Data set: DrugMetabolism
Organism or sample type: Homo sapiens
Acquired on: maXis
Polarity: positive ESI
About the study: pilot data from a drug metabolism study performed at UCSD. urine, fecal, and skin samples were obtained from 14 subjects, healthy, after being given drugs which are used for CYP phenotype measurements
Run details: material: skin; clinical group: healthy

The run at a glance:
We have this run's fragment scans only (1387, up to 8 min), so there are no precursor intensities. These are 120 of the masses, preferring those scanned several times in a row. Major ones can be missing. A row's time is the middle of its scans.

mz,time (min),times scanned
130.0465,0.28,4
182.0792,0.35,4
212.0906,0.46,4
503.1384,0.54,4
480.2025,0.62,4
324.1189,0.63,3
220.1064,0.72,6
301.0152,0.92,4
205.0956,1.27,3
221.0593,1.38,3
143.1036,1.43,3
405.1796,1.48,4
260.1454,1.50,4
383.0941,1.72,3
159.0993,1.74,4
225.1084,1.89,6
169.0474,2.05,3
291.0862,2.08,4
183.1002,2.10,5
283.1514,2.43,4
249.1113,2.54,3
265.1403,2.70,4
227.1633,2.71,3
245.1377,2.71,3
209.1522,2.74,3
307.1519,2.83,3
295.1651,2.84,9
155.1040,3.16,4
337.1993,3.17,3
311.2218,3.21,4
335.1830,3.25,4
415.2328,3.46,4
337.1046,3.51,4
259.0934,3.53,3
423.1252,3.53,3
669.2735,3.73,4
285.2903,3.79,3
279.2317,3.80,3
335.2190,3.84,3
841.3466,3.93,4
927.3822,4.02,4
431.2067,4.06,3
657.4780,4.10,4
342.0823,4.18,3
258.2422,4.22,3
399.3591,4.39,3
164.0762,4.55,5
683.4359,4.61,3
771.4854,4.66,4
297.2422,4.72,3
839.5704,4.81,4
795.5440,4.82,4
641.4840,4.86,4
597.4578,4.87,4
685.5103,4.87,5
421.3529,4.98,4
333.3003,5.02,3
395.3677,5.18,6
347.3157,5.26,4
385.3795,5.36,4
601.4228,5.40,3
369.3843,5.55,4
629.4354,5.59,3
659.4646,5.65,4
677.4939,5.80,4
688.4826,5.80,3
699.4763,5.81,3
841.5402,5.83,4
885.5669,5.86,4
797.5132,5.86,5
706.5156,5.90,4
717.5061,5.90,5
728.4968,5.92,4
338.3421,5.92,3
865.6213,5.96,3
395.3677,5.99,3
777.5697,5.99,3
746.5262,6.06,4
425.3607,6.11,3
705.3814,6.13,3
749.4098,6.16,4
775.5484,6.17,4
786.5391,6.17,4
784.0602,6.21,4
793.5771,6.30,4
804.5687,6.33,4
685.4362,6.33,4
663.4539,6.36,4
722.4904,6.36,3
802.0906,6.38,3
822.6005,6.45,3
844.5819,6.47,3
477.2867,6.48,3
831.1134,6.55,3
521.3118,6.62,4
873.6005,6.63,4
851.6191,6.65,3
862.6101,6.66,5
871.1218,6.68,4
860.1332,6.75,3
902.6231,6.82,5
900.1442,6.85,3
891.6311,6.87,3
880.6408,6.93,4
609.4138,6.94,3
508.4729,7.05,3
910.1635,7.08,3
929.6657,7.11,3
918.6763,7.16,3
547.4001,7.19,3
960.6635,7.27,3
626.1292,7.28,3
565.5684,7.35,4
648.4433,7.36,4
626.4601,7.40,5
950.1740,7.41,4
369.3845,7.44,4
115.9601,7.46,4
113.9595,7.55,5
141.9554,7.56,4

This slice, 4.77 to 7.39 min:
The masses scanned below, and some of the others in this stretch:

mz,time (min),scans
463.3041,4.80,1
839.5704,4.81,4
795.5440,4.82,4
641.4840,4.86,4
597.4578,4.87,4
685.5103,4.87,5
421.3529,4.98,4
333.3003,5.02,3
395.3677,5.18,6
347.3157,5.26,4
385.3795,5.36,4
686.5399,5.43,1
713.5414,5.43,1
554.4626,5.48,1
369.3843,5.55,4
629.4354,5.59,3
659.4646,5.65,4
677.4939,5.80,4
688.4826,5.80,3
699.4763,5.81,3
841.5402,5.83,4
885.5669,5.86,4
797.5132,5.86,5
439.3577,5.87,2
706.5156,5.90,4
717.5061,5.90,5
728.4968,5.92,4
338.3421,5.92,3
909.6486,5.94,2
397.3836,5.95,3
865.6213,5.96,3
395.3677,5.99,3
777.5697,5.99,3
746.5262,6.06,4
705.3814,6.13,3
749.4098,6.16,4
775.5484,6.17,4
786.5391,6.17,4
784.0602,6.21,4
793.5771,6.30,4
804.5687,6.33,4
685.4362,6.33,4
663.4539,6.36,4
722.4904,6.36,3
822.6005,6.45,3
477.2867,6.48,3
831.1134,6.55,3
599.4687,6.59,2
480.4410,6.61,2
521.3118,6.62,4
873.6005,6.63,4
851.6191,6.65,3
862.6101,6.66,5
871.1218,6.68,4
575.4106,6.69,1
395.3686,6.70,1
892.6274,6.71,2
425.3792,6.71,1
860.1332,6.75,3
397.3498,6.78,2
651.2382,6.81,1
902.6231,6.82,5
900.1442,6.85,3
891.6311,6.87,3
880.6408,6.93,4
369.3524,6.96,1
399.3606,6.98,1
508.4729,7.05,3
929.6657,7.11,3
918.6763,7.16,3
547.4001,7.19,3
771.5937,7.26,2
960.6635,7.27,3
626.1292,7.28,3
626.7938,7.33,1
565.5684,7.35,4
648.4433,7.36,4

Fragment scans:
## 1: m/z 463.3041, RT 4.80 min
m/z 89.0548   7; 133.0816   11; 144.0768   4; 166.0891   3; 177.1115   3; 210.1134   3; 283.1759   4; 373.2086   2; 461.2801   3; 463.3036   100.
Tentative composition C27H43O6+.

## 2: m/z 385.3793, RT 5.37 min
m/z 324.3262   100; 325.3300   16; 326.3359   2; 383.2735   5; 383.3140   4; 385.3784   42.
C23H49N2O2+; most likely C23H48N2O2 as [M+H]+. No structure assigned.
Peaks: 324.3262 C21H42NO+ (C2H7NO lost); 385.3784 C23H49N2O2+ (precursor)
Ranked candidates for C23H48N2O2 [M+H]+: N,N-dimethyl-3-(octadecanoylamino)propan-1-amine oxide, CCCCCCCCCCCCCCCCCC(=O)NCCC[N+](C)(C)[O-]: 21%; something else: 79%

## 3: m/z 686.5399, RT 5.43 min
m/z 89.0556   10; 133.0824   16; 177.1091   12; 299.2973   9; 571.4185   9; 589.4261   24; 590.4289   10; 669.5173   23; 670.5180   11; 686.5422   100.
Tentative composition C35H76NO11+. This ion alone may not settle the call.

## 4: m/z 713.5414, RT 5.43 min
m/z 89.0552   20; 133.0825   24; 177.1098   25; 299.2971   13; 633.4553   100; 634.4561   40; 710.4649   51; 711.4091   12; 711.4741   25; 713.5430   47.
Tentative composition C37H77O12+. Class: Organooxygen compounds.
Peaks: 177.1098 C8H17O4+; 633.4553 C34H65O10+; 713.5430 C37H77O12+ (precursor)
Ranked candidates for C37H76O12 [M+H]+: CCCCCCCCCCCCCCCOCCOCCOCCOCCOCCOCCOCCOCCOCCOCCOCCO: 31%; CCCCCCCCOCCOCCOCCOCCOCCOCCOCCOCCOCCOCCOCCOCCCCCCC: 4%; something else: 65%

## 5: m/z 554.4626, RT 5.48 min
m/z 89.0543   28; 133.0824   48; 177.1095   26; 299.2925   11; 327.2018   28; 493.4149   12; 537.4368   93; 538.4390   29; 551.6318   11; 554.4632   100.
The ion is C29H64NO8+. This ion alone may not settle the call.
Peaks: 299.2925 C19H39O2+; 327.2018 C14H31O8+; 537.4368 C29H61O8+ (NH3 lost); 554.4632 C29H64NO8+ (precursor)

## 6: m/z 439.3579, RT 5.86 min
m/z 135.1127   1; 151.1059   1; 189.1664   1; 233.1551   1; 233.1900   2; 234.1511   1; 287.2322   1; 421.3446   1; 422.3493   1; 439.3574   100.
Tentative composition C30H47O2+.
Peaks: 233.1551 C15H21O2+; 233.1900 C16H25O+; 421.3446 C30H45O+ (H2O lost); 439.3574 C30H47O2+ (precursor)
Ranked candidates: Soyasapogenol E, CC1(C)CC(=O)C2(C)CCC3(C)C(=CCC4C5(C)CCC(O)C(C)(CO)C5CCC43C)C2C1 as [M+H-H2O]+: 5%; CC1(C)CCC23CCC4(C)C5(C)CCC6C(C)(C)C(=O)CCC6(C)C5C=CC4(OC2)C3C1 as [M+H]+: 3%; Momordicinin, CC1CCC23CCC4(C)C5(C)CCC6C(C)(C)C(=O)CCC6(C)C5C=CC4(OC2)C3C1C as [M+H]+: 3%; something else: 89%

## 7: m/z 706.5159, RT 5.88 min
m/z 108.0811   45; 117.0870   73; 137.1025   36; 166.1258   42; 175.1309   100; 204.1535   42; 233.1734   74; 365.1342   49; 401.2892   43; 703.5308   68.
Tentative composition C41H73NO6P+. This ion alone may not settle the call.

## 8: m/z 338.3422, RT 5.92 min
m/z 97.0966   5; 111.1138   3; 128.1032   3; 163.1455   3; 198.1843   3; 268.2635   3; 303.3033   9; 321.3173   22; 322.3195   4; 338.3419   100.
The ion is C22H44NO+. A better scan would help confirm this.

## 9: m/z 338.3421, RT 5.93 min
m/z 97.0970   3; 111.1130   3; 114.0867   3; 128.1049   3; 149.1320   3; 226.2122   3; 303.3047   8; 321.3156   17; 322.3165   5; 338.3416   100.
C22H44NO+; most likely C22H43NO as [M+H]+. No structure assigned. A better scan would help confirm this.
Peaks: 128.1049 C7H14NO+; 149.1320 C11H17+; 303.3047 C22H39+ (H2O + NH3 lost); 321.3156 C22H41O+ (NH3 lost); 338.3416 C22H44NO+ (precursor)

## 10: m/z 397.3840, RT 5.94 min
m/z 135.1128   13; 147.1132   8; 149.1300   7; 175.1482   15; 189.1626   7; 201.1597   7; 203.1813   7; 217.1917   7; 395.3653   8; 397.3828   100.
Tentative composition C29H49+. A better scan would help confirm this.

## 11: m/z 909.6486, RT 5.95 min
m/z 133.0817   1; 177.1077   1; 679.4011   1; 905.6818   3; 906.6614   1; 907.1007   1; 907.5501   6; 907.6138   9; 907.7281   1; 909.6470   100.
Tentative composition C46H94NaO15+. This ion alone may not settle the call.

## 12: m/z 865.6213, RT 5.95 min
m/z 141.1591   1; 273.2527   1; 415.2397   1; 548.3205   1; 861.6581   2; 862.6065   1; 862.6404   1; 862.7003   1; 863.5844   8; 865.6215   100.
Tentative composition C44H90NaO14+. This ion alone may not settle the call.

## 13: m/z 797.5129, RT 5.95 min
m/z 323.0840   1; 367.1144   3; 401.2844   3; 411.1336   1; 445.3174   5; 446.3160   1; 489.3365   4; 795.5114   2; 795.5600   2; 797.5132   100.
Tentative composition C45H75NaO8P+. This ion alone may not settle the call.

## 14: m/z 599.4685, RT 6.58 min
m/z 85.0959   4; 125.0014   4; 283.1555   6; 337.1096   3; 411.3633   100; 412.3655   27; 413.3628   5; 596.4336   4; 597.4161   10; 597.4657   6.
Tentative composition C38H63O5+. A better scan would help confirm this.
Peaks: 283.1555 C15H23O5+; 411.3633 C29H47O+ (C9H16O4 lost); 413.3628 C25H49O4+ (C13H14O lost)
Ranked candidates for C38H62O5 [M+H]+: CCC(CCC(C)C1CCC2C3C(=O)C=C4CC(OC(=O)CCCCCCCC(=O)O)CCC4(C)C3CCC12C)C(C)C (in silico): 10%; something else: 90%

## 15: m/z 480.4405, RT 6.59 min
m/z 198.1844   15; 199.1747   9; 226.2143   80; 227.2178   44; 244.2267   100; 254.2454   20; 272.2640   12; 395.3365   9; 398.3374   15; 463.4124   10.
Tentative composition C30H58NO3+.
Peaks: 198.1844 C12H24NO+; 226.2143 C14H28NO+; 244.2267 C14H30NO2+; 254.2454 C16H32NO+; 463.4124 C30H55O3+ (NH3 lost)

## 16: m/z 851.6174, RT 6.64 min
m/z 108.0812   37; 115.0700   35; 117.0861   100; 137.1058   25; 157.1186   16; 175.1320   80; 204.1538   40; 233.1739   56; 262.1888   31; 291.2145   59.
Fragments with one fitting formula: 108.0812 C7H10N+. Formula: undetermined. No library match.

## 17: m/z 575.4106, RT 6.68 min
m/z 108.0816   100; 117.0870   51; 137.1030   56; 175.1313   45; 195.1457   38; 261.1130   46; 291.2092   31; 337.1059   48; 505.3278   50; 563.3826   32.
Fragments with one fitting formula: 108.0816 C7H10N+. Formula: undetermined. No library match.

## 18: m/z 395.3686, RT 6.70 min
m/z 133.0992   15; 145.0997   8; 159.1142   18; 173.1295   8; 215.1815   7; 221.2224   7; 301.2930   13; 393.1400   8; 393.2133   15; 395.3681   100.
Tentative composition C29H47+. A better scan would help confirm this.

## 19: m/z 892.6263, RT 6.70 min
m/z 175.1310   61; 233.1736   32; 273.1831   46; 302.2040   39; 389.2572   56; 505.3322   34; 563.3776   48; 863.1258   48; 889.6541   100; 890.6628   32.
Formula: undetermined. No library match.

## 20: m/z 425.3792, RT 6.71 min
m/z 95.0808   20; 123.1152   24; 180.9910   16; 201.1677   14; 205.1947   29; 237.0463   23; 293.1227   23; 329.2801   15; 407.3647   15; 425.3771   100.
Tentative composition C30H49O+.

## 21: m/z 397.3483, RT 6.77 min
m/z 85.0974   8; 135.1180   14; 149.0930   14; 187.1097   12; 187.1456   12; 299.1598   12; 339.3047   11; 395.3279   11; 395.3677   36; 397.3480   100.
Tentative composition C28H45O+. A better scan would help confirm this.

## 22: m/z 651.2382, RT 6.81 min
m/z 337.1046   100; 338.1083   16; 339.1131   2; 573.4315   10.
Tentative formulas, best first: C30H39N2O14+ 0.08. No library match.

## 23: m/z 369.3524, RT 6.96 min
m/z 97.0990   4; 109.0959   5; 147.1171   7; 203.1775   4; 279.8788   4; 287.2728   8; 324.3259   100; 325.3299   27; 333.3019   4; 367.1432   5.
Tentative composition C27H45+. A better scan would help confirm this.

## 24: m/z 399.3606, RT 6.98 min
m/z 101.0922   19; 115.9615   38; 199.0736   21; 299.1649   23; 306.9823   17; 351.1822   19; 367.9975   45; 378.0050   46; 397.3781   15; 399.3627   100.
Tentative composition C28H47O+. A better scan would help confirm this.

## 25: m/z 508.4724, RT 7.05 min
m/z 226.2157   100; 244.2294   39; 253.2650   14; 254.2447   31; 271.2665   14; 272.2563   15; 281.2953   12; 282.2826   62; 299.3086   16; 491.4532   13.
Tentatively the lipid Cer 32:1;O3 (C32H63NO4, [M+H-H2O]+).

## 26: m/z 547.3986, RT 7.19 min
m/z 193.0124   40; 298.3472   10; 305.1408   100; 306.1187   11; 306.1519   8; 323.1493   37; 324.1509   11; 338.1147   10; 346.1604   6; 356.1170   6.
C33H55O6+; most likely C33H54O6 as [M+H]+. No structure assigned.

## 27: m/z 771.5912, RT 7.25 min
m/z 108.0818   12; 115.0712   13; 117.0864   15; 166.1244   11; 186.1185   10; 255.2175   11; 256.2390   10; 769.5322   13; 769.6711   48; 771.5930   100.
Tentative composition C44H84O8P+. This ion alone may not settle the call.

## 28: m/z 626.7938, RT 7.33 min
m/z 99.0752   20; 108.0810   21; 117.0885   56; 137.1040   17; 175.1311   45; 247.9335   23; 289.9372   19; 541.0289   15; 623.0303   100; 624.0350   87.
Fragments with one fitting formula: 108.0810 C7H10N+. Formula: undetermined. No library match.

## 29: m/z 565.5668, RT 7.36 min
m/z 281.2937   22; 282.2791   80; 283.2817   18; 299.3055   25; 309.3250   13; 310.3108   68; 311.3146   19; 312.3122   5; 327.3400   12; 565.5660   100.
[M+H]+ of C36H72N2O2; probably N-[2-(hexadecanoylamino)ethyl]octadecanamide, CCCCCCCCCCCCCCCCCC(=O)NCCNC(=O)CCCCCCCCCCCCCCC or a near isomer.
Peaks: 281.2937 C18H37N2+; 282.2791 C18H36NO+; 299.3055 C18H39N2O+; 309.3250 C20H41N2+; 310.3108 C20H40NO+; 565.5660 C36H73N2O2+ (precursor)

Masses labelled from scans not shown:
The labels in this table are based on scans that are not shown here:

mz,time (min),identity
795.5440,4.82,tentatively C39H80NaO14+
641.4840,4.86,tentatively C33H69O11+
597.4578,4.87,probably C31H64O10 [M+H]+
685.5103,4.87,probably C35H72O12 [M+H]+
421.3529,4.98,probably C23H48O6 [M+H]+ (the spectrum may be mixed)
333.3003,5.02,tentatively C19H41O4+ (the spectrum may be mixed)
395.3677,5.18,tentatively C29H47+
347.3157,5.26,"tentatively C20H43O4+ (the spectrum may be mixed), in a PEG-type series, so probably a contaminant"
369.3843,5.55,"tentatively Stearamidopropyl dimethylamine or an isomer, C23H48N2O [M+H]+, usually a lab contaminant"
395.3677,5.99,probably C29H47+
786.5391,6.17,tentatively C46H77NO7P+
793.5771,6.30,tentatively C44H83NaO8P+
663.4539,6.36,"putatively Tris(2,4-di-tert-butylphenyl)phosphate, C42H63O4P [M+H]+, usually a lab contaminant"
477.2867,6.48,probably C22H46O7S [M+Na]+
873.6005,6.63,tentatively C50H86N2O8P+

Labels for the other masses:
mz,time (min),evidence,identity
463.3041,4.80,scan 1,tentatively C27H43O6+
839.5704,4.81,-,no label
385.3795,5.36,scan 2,probably C23H48N2O2 [M+H]+
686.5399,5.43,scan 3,tentatively C35H76NO11+
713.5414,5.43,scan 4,"tentatively C37H77O12+, in a PEG-type series, so probably a contaminant"
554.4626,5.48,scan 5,probably C29H64NO8+
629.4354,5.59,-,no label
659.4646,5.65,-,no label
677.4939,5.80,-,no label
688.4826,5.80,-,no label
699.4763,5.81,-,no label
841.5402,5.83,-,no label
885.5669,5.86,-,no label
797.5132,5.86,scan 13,tentatively C45H75NaO8P+
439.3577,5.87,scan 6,tentatively C30H47O2+
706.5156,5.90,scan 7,tentatively C41H73NO6P+
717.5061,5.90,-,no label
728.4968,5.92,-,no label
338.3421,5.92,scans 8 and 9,probably C22H43NO [M+H]+
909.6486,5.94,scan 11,tentatively C46H94NaO15+
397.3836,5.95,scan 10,tentatively C29H49+
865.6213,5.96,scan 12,tentatively C44H90NaO14+
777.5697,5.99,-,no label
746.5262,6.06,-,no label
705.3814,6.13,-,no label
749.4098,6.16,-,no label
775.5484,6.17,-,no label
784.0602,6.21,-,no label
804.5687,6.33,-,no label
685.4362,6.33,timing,"probably [M+Na]+ of the molecule that gives 663.4539 (putatively Tris(2,4-di-tert-butylphenyl)phosphate), usually a lab contaminant"
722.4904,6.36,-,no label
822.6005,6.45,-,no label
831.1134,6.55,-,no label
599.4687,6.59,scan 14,tentatively C38H63O5+
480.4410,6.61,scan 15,tentatively C30H58NO3+
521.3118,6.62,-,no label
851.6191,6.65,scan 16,no label
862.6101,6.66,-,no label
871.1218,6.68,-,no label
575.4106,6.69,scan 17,no label
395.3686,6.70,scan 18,tentatively C29H47+
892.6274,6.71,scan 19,no label
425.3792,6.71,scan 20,tentatively C30H49O+
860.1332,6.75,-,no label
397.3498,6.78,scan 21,tentatively C28H45O+
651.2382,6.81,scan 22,no label
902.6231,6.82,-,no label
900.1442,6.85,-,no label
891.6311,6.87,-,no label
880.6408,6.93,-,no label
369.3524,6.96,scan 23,tentatively C27H45+
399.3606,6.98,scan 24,tentatively C28H47O+
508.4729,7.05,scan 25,"tentatively Cer 32:1;O3, C32H63NO4 [M+H-H2O]+"
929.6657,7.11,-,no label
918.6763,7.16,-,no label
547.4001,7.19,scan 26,probably C33H54O6 [M+H]+
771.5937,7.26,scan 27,tentatively C44H84O8P+
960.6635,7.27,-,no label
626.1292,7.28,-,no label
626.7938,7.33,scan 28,no label
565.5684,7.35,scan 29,"likely N-[2-(hexadecanoylamino)ethyl]octadecanamide or an isomer, C36H72N2O2 [M+H]+, usually a lab contaminant"
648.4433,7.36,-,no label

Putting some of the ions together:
- At 6.36 min, 2 masses probably come from one molecule, putatively Tris(2,4-di-tert-butylphenyl)phosphate (C42H63O4P), usually a lab contaminant: 663.4539 [M+H]+ and 685.4362 [M+Na]+.